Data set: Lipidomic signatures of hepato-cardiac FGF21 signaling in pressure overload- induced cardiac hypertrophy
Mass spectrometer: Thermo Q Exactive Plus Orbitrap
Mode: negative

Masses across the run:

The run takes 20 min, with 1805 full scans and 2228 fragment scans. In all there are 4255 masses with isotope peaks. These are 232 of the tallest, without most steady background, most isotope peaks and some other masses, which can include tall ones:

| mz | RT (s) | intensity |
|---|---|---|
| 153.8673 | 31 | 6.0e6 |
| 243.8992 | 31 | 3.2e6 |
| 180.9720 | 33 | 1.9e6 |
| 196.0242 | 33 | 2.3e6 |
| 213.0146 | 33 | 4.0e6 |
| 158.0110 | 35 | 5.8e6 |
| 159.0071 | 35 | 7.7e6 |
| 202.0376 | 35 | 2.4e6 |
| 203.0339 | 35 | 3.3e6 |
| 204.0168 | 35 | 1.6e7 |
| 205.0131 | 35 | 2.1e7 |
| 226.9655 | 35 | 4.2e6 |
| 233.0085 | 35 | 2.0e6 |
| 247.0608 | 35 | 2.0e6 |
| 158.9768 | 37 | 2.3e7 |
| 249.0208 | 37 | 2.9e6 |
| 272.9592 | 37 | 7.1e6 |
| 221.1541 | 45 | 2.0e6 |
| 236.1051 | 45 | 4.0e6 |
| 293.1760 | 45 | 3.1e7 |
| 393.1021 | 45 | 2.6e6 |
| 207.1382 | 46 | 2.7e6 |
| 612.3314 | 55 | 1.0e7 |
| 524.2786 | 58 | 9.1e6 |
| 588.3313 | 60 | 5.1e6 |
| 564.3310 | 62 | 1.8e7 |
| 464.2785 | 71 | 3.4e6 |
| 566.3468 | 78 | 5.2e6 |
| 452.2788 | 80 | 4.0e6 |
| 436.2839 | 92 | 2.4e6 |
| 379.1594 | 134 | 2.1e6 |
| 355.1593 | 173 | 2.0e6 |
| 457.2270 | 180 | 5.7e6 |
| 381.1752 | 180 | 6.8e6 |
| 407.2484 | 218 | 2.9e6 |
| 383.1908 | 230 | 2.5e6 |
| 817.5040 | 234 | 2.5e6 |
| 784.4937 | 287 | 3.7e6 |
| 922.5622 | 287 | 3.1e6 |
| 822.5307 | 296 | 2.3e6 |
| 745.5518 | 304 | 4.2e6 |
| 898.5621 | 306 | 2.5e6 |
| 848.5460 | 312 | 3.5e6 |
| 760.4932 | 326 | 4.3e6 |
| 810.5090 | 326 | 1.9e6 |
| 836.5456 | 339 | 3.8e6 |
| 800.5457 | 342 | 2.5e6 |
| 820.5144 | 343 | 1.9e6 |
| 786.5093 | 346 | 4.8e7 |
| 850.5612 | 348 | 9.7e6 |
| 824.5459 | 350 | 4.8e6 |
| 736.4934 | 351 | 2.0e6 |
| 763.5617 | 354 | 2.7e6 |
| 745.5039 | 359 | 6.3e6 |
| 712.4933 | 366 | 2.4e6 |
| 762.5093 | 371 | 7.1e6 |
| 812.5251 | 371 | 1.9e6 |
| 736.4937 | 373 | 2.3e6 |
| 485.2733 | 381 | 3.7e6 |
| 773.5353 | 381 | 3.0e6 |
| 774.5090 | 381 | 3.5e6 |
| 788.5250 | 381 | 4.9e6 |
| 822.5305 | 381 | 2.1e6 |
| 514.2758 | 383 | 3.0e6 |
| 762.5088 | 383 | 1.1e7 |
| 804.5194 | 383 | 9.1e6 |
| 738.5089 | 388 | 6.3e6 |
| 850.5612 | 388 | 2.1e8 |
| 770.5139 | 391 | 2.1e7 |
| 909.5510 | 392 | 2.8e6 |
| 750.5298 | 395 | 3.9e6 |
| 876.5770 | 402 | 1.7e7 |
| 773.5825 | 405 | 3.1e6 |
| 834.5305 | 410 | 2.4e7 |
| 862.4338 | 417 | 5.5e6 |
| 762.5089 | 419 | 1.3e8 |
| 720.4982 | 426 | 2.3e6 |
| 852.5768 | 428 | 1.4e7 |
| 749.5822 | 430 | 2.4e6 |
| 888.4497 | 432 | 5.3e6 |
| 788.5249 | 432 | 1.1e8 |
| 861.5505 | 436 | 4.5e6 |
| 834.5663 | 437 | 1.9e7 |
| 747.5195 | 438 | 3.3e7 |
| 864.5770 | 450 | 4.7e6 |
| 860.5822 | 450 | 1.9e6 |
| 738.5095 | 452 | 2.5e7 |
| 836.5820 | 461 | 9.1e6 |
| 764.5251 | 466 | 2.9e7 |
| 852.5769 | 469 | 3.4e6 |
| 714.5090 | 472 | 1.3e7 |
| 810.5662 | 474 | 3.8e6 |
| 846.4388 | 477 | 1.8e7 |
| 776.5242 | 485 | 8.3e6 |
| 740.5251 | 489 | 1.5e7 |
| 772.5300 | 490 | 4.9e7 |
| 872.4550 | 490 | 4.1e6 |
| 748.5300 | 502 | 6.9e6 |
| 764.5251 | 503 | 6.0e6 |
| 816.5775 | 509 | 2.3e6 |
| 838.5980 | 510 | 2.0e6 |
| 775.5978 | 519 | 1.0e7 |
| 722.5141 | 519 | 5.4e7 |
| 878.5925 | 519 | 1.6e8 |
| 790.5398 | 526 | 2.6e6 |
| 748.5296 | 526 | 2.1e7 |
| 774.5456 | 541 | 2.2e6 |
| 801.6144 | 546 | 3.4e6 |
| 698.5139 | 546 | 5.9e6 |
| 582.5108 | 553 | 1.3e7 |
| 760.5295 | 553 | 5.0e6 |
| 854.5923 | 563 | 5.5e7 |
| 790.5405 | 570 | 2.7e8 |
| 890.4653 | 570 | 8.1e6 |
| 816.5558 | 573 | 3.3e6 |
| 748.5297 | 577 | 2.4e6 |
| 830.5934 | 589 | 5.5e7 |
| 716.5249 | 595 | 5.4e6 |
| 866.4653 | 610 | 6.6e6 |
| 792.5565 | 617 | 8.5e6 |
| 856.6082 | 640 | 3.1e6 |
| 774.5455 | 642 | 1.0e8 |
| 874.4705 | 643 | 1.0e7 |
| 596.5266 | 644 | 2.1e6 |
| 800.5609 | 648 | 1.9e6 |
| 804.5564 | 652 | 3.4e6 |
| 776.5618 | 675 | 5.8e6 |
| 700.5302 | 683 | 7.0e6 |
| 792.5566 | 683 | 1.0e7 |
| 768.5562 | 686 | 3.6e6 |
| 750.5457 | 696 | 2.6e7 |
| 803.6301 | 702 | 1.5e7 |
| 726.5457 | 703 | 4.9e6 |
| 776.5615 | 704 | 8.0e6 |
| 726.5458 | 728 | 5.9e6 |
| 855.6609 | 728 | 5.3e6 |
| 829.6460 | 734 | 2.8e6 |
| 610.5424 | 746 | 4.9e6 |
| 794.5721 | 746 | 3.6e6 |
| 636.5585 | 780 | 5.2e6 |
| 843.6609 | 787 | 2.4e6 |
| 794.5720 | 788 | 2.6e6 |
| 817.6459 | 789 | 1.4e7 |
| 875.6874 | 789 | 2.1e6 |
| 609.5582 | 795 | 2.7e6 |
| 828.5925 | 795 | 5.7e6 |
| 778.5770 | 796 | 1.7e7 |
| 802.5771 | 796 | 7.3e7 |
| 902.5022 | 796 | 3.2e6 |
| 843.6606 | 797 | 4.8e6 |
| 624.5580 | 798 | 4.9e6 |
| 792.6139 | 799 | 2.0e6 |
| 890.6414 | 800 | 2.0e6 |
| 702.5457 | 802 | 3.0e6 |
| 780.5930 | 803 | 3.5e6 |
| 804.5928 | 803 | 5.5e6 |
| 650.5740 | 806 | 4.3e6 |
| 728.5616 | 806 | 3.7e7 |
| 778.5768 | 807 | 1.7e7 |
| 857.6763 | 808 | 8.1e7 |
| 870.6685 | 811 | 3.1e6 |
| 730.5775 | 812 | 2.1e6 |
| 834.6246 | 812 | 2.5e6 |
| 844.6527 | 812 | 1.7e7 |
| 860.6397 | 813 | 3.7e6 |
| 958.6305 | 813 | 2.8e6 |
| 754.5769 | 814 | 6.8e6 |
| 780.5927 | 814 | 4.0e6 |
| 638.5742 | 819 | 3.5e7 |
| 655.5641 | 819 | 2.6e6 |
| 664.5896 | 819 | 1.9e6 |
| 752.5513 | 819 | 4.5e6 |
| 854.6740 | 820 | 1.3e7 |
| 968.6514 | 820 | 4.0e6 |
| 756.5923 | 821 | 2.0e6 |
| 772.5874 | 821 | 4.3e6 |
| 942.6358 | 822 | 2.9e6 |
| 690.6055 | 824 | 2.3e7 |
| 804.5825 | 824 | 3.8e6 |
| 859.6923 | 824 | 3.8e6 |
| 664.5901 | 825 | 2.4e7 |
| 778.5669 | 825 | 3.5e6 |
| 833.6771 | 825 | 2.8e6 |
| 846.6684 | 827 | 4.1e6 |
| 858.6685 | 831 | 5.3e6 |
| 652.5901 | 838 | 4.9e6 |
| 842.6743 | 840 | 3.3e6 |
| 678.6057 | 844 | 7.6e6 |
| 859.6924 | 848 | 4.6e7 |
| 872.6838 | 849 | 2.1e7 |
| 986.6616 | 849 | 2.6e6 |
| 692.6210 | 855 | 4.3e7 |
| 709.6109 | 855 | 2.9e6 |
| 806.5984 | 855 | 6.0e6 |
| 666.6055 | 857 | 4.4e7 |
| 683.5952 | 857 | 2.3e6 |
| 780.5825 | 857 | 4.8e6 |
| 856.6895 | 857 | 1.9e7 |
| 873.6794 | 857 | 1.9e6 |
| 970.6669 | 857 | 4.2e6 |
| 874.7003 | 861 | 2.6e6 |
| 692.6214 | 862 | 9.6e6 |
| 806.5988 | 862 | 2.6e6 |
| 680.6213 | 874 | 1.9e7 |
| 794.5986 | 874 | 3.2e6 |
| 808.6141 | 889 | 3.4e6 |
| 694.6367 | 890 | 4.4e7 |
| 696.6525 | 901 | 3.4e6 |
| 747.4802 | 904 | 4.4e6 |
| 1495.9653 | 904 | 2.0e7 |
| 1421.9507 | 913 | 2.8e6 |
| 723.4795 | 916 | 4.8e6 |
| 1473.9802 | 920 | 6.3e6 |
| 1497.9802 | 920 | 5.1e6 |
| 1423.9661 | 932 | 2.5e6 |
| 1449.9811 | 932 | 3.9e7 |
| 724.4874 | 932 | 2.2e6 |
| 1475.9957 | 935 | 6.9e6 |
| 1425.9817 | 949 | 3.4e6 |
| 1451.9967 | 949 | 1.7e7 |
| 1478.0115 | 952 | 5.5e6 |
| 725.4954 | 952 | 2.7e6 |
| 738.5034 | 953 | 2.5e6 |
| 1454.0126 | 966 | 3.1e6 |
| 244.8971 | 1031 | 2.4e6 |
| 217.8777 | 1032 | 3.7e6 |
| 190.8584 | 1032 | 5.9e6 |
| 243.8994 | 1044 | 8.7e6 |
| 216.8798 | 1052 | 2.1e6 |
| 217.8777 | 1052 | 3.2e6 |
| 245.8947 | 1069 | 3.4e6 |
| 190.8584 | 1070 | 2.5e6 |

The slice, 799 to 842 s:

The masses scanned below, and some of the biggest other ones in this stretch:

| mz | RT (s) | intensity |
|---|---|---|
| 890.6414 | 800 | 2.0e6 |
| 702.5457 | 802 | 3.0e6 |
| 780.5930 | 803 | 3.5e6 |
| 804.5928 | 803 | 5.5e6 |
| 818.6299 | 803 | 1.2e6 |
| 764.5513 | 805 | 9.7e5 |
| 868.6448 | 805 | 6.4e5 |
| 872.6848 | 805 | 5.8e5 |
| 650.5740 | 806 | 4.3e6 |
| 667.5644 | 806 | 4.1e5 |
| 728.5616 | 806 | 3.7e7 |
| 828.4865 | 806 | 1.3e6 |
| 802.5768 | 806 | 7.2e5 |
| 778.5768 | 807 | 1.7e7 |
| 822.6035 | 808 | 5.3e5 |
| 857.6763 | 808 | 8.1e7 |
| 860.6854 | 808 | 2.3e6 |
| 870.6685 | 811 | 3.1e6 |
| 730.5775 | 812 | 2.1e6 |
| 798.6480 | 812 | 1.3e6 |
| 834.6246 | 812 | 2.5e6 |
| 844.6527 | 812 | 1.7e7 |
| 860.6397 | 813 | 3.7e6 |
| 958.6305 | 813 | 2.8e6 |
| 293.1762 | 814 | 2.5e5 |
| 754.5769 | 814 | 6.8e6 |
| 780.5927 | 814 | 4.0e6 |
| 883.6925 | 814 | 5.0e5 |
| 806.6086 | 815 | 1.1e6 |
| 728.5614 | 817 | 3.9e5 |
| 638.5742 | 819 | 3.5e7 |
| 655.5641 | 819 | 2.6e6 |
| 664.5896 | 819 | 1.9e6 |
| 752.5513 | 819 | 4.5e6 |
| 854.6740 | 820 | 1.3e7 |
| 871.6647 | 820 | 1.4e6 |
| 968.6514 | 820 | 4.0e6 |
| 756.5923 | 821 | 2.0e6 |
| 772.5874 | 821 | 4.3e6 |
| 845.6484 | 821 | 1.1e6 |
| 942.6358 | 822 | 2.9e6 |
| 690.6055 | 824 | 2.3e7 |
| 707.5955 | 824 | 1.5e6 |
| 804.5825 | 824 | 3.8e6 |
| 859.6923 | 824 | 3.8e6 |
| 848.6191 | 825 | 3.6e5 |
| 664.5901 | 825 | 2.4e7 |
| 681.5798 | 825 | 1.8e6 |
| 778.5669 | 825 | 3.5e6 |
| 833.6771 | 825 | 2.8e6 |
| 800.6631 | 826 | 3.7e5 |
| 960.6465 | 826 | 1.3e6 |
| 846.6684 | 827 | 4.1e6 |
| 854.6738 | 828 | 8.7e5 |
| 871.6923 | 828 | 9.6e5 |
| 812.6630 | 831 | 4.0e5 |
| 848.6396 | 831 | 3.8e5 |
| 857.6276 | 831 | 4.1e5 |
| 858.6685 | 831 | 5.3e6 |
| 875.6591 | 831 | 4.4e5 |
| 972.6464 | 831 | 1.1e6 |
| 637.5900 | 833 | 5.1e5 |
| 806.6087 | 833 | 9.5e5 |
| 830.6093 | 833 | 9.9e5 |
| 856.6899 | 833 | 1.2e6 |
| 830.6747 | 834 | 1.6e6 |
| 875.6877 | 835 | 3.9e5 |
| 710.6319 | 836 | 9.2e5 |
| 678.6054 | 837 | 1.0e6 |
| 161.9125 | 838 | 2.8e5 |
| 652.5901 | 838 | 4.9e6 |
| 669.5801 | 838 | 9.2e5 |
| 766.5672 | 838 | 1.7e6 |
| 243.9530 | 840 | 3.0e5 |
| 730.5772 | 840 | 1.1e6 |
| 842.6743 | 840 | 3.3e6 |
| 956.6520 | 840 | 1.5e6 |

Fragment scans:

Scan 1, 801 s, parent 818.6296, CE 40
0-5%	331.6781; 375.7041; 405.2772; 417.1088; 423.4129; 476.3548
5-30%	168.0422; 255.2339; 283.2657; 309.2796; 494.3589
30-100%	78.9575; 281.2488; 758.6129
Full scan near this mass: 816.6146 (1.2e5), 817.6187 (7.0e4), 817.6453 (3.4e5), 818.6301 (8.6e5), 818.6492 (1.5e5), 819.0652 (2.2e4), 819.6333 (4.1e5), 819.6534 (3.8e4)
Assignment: The ion is C45H89NO9P-.

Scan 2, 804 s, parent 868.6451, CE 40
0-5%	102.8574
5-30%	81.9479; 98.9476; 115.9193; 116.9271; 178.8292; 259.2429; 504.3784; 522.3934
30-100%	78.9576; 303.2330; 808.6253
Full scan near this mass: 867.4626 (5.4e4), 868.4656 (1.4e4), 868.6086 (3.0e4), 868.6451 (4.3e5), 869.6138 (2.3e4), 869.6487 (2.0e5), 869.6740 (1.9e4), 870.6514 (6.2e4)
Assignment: A weak lead: PC O-40:4, C48H90NO7P, [M+HCOO]-.

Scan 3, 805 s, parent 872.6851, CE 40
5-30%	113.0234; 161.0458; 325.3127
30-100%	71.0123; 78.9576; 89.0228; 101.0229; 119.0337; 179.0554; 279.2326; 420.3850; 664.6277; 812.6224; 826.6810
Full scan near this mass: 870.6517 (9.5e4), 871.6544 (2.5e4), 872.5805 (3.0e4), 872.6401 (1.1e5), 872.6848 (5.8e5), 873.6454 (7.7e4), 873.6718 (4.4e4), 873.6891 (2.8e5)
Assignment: Tentative composition C49H94NO11-.

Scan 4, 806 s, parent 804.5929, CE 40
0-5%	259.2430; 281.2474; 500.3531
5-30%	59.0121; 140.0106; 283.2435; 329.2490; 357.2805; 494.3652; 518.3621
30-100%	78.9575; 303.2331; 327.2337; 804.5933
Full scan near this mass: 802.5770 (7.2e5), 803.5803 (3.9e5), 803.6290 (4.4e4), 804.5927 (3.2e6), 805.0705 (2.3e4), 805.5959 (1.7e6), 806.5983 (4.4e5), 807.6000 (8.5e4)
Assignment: Likely formula C47H84NO7P ([M-H]-, ion C47H83NO7P-). Likely class: Glycerophospholipids.
Fragment ions:
804.5933 precursor
518.3621 C27H53NO6P-
357.2805 C24H37O2-
329.2490 C22H33O2-
327.2337 C22H31O2-
303.2331 C20H31O2-
283.2435 C21H31-
259.2430 C19H31-
140.0106 C6H4O4-•

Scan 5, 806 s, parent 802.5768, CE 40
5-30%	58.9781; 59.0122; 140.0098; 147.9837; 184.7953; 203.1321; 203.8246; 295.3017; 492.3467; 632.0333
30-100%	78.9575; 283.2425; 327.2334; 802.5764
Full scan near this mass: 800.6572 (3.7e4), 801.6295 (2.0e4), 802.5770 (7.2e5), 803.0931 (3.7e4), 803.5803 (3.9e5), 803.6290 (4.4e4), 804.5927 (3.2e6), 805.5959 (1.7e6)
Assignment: A weak lead: PE O-40:4, C45H84NO7P, [M+Na-2H]-. This ion alone may not settle the call.
Fragment ions:
802.5764 precursor
327.2334 C22H31O2-
283.2425 C21H31-

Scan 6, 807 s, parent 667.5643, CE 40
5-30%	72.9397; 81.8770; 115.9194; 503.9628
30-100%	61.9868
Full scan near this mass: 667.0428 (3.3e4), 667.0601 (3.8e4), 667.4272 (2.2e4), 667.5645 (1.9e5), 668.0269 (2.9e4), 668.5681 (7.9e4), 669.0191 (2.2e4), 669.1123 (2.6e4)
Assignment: Likely inorganic or metal-containing ion.

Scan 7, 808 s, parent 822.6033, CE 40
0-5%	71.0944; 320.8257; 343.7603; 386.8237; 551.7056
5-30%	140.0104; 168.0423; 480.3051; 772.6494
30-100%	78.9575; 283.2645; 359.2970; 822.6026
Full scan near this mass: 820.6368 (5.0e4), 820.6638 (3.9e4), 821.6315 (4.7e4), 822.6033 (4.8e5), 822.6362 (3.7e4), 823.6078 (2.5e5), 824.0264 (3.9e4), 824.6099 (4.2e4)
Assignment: PE 18:0_24:4, C47H86NO8P, [M-H]-; phosphatidylethanolamine by its class-specific fragments. Chain lengths come from the fragments; sn-positions and double-bond positions are open.
Fragment ions:
822.6026 precursor
283.2645 C18H35O2-
168.0423 C4H11NO4P-

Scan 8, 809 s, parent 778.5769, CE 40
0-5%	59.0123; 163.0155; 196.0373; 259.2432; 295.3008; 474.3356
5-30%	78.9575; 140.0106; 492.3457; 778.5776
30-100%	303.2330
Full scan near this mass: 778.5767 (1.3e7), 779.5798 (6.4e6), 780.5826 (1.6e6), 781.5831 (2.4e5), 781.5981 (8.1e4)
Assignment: The ion is C45H81NO7P-. Likely class: Glycerophospholipids.
Fragment ions:
778.5776 precursor
492.3457 C25H51NO6P-
303.2330 C20H31O2-
259.2432 C19H31-

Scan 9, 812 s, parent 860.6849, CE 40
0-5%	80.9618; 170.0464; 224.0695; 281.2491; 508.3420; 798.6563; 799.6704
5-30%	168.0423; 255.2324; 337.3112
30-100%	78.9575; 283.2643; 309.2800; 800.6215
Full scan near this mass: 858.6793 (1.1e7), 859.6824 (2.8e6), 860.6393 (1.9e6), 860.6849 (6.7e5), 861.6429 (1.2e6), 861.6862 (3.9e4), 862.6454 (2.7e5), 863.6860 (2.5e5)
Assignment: Tentative composition C48H94NO11-. This ion alone may not settle the call. The spectrum may be mixed.
Fragment ions:
337.3112 C22H41O2-
309.2800 C20H37O2-
283.2643 C18H35O2-
255.2324 C16H31O2-

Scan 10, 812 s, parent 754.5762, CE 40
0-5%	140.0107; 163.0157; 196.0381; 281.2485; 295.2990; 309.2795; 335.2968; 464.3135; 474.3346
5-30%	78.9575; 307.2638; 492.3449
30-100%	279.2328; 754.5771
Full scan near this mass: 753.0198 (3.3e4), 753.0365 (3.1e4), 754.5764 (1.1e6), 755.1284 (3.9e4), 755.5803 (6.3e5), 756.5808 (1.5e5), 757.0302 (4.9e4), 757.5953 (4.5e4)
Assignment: Probably PE O-38:3, C43H82NO7P, as [M-H]-.
Fragment ions:
754.5771 precursor
492.3449 C25H51NO6P-
307.2638 C20H35O2-
279.2328 C18H31O2-

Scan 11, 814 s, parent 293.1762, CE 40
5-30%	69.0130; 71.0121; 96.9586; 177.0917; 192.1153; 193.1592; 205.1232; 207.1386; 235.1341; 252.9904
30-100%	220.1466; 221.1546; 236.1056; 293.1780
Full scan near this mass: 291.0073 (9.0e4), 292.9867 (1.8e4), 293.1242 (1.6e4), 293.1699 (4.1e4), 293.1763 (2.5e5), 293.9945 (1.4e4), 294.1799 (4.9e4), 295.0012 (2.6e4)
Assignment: The ion is C17H25O4-. Likely class: Prenol lipids.
Fragment ions:
293.1780 precursor
236.1056 C13H16O4-•
235.1341 C14H19O3- loss of C3H6O
221.1546 C14H21O2- loss of C3H4O2
220.1466 C14H20O2-•
207.1386 C13H19O2- loss of C4H6O2
205.1232 C13H17O2- loss of C4H8O2
193.1592 C13H21O-
192.1153 C12H16O2-•
177.0917 C11H13O2-

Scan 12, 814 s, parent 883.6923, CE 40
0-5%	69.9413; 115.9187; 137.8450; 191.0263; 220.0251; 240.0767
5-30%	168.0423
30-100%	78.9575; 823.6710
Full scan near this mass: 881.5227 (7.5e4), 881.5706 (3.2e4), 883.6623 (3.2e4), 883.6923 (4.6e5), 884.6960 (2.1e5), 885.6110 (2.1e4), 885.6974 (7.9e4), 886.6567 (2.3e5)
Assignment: Lipid: SM 44:3;O2 (C49H95N2O6P, [M+HCOO]-).
Fragment ions:
823.6710 C48H92N2O6P- loss of C2H4O2
168.0423 C4H11NO4P-

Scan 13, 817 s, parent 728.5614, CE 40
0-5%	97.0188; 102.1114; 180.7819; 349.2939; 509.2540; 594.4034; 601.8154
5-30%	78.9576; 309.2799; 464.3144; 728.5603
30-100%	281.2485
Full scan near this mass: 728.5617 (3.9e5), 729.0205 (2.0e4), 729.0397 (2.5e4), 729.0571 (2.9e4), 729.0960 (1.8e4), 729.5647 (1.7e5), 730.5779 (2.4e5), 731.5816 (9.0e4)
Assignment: Likely formula C41H80NO7P ([M-H]-, ion C41H79NO7P-). Likely class: Glycerophospholipids.
Fragment ions:
728.5603 precursor
464.3144 C23H47NO6P-
309.2799 C20H37O2-
281.2485 C18H33O2-

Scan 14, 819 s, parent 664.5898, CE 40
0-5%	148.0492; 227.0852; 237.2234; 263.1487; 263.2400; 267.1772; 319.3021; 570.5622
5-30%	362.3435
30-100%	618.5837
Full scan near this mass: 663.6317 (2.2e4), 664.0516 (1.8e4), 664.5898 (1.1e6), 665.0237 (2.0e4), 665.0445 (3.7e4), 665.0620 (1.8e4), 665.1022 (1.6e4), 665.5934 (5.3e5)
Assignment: The ion is C41H78NO5-. Likely class: Sphingolipids.
Fragment ions:
618.5837 C40H76NO3- loss of CH2O2
362.3435 C24H44NO-

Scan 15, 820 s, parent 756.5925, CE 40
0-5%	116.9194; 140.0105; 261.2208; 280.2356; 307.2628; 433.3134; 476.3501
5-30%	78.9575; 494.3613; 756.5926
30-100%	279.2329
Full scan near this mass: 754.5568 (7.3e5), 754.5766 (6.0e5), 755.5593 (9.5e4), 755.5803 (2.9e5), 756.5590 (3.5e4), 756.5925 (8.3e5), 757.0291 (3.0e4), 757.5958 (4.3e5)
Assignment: Likely formula C43H84NO7P ([M-H]-, ion C43H83NO7P-). Likely class: Glycerophospholipids.
Fragment ions:
756.5926 precursor
494.3613 C25H53NO6P-
279.2329 C18H31O2-

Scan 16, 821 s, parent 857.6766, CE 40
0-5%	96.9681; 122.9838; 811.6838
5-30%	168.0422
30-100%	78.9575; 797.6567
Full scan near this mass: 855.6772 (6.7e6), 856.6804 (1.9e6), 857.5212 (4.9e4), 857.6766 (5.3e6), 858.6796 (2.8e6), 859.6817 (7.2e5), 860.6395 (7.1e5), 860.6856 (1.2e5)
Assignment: SM 42:2;O2, C47H93N2O6P, [M+HCOO]-; sphingomyelin by its class-specific fragments.
Fragment ions:
168.0422 C4H11NO4P-

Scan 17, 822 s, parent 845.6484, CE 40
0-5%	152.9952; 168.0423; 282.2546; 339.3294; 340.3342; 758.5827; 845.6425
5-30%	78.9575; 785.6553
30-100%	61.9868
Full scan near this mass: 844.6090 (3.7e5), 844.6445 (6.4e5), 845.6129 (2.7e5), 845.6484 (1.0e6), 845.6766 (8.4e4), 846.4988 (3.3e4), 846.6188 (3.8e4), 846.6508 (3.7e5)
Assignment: Tentative composition C47H91NO9P-. The selected precursor is its M+1 isotope peak.

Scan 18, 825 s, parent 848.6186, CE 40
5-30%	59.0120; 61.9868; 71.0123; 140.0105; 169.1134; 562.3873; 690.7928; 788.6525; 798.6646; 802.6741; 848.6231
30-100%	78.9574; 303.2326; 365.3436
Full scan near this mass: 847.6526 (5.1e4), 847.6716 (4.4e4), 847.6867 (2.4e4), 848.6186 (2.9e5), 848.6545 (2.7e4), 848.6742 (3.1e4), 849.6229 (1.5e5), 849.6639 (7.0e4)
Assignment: Fragments are those of a phosphatidylethanolamine. Mass fits PE 20:4_24:1, C49H88NO8P, as [M-H]-. Chain lengths come from the fragments; sn-positions and double-bond positions are open.
Fragment ions:
848.6231 precursor
562.3873 C29H57NO7P-
303.2326 C20H31O2-

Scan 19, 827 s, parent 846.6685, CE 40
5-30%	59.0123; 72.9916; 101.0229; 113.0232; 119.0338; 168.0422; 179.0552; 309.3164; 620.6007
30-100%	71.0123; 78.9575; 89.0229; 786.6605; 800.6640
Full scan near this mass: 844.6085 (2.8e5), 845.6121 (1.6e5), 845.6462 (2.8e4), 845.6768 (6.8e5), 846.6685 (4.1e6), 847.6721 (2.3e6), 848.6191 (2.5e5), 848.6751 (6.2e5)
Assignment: Tentative composition C47H92NO11-.

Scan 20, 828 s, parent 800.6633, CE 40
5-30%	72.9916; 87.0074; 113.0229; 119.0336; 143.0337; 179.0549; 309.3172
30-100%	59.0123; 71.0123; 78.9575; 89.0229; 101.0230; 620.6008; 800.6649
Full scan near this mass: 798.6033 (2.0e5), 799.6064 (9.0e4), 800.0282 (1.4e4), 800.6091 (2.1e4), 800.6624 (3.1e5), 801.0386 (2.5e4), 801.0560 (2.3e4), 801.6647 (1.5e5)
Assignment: Tentative composition C46H90NO9-. This ion alone may not settle the call.

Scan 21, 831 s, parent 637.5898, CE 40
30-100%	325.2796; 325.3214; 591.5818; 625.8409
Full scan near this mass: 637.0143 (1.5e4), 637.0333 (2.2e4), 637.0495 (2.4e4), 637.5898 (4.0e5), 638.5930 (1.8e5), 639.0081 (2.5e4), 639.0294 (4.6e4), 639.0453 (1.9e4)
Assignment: The ion is C39H77N2O4-.
Fragment ions:
591.5818 C38H75N2O2- loss of CH2O2
325.3214 C20H41N2O-

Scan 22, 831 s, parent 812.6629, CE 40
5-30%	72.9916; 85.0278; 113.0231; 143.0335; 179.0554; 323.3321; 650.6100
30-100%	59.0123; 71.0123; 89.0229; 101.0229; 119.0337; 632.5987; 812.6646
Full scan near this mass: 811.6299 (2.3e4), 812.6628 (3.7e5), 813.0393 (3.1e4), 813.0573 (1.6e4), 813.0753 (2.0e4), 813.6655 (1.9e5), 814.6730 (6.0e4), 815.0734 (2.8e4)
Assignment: The ion is C47H90NO9-.

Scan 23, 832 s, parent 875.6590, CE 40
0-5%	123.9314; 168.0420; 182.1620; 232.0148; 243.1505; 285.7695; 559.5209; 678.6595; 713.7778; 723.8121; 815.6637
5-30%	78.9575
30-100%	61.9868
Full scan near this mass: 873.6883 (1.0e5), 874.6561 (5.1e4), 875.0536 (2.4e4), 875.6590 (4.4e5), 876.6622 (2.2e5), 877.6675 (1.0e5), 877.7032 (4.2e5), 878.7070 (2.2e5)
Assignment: Comes out with scan 22, and together they fit one molecule, C47H91NO9, as [M-H]- there and [M+NO3]- here. Without that clue: The ion is C48H93NO10P-. The selected precursor is its M+1 isotope peak.

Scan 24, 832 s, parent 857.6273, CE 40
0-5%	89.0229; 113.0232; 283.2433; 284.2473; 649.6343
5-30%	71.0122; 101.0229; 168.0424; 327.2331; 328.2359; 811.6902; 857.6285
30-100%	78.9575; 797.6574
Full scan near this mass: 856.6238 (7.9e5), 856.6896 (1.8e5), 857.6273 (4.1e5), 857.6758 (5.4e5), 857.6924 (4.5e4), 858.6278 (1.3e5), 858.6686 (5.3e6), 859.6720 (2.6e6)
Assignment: The ion is C51H87NO7P-. The selected precursor is its M+1 isotope peak. The spectrum may be mixed.

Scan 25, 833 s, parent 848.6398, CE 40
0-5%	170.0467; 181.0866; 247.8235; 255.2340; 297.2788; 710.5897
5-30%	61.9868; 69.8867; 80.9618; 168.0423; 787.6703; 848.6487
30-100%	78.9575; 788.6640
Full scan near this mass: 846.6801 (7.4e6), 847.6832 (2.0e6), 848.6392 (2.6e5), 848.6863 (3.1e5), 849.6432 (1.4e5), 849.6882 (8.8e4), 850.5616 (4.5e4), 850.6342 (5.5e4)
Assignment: Comes out with scan 22, and together they fit one molecule, C47H91NO9, as [M-H]- there and [M+Cl]- here. Without that clue: Tentative composition C46H91NO10P-. Much of the strong signal is not assigned to this ion. The spectrum may be mixed.

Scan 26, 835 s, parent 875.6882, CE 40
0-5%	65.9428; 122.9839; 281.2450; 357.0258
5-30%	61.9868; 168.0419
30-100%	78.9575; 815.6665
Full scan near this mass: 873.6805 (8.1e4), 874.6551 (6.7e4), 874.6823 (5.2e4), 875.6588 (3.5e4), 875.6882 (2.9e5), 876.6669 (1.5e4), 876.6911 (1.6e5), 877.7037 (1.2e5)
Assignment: Tentative composition C48H96N2O9P-. Much of the strong signal is not assigned to this ion.

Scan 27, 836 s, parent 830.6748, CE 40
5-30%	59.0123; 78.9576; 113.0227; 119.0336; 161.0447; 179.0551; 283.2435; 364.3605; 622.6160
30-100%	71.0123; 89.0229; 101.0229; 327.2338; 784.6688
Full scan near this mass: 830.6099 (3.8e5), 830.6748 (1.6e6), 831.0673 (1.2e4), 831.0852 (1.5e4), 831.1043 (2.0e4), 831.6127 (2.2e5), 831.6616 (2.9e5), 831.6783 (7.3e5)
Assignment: The ion is C47H92NO10-.

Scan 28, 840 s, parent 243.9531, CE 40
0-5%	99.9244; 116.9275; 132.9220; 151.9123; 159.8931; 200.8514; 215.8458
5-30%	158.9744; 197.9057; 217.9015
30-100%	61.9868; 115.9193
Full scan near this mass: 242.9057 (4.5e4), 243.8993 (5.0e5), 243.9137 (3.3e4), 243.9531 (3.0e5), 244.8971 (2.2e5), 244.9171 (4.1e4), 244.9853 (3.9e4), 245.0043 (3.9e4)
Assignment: Likely inorganic or metal-containing ion. The spectrum may be mixed.

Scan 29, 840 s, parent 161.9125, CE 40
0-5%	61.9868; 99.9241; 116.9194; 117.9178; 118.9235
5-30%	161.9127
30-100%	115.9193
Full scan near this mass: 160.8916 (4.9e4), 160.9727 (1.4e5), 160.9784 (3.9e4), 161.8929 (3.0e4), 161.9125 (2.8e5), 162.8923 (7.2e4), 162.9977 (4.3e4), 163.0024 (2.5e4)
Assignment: Likely inorganic or metal-containing ion.

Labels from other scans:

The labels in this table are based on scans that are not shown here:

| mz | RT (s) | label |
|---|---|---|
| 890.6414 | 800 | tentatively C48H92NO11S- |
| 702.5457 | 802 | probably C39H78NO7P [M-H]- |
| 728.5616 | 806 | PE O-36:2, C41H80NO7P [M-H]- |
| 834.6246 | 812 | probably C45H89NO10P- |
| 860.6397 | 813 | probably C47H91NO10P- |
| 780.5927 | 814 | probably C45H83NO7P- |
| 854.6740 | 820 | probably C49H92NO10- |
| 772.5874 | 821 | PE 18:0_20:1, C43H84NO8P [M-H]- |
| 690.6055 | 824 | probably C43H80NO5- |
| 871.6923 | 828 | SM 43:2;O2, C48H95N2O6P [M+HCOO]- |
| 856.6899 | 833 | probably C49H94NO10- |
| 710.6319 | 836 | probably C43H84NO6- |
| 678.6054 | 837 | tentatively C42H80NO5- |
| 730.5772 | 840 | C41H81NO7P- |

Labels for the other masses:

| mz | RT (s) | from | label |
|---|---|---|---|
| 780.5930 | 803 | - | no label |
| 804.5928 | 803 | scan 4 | probably C47H84NO7P [M-H]- |
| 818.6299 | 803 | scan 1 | probably C45H89NO9P- |
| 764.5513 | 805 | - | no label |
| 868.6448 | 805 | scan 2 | tentatively PC O-40:4, C48H90NO7P [M+HCOO]- |
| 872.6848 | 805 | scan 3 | tentatively C49H94NO11- |
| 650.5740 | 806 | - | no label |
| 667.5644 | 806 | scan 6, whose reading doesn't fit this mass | no label |
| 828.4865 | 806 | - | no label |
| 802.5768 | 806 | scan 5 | tentatively PE O-40:4, C45H84NO7P [M+Na-2H]- |
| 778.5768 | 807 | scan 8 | C45H81NO7P- |
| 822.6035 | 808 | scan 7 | PE 18:0_24:4, C47H86NO8P [M-H]- |
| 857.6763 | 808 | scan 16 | SM 42:2;O2, C47H93N2O6P [M+HCOO]- |
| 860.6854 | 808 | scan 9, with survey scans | probably an isotope peak of 857.6763, and not the ion that its scan alone suggests |
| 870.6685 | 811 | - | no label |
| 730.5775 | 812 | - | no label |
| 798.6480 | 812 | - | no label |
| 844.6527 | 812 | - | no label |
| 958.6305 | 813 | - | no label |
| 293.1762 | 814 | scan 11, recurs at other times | C17H25O4- (perhaps background, or a peak's tail) |
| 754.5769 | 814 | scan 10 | likely PE O-38:3, C43H82NO7P [M-H]- |
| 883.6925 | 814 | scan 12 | SM 44:3;O2, C49H95N2O6P [M+HCOO]- |
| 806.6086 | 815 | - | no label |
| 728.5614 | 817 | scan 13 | probably C41H80NO7P [M-H]- |
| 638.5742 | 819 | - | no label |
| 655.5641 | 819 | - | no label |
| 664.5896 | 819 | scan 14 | C41H78NO5- |
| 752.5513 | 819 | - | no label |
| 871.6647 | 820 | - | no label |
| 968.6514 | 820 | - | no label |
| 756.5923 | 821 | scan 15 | probably C43H84NO7P [M-H]- |
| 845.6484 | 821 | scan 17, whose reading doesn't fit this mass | no label |
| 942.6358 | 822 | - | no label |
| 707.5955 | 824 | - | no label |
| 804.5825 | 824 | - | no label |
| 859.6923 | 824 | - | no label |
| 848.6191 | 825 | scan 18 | PE 20:4_24:1, C49H88NO8P [M-H]- |
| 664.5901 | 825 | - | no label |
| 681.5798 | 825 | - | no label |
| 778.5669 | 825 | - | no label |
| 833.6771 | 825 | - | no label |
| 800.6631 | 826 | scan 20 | tentatively C46H90NO9- |
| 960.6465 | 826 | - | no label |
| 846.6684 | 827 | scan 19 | tentatively C47H92NO11- |
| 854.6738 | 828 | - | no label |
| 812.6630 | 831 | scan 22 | probably C47H90NO9-, which with 858.6685 and 875.6591 fits [M-H]- of C47H91NO9 |
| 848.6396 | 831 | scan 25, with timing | tentatively C46H91NO10P- (the spectrum may be mixed), though it may just be [M+Cl]- of the molecule that gives 812.6630 (C47H91NO9) |
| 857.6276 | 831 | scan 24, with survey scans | probably an isotope peak of 856.6240 |
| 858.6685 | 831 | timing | probably [M+HCOO]- of the molecule that gives 812.6630 (C47H91NO9) |
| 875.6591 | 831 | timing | probably [M+NO3]- of the molecule that gives 812.6630 (C47H91NO9) |
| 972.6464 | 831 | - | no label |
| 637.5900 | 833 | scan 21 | C39H77N2O4- |
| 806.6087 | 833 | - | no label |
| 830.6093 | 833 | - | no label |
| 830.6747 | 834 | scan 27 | probably C47H92NO10- |
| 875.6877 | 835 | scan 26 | tentatively C48H96N2O9P- (the spectrum may be mixed) |
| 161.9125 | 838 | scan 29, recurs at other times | probably an inorganic or metal-containing ion (perhaps background, or a peak's tail) |
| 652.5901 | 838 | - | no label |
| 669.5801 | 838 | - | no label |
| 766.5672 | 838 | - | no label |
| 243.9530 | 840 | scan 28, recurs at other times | probably an inorganic or metal-containing ion (perhaps background, or a peak's tail) |
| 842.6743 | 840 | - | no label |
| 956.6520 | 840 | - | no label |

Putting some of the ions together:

- At 831 s, 3 masses probably come from one molecule, C47H91NO9: 812.6630 [M-H]-, 858.6685 [M+HCOO]- and 875.6591 [M+NO3]-.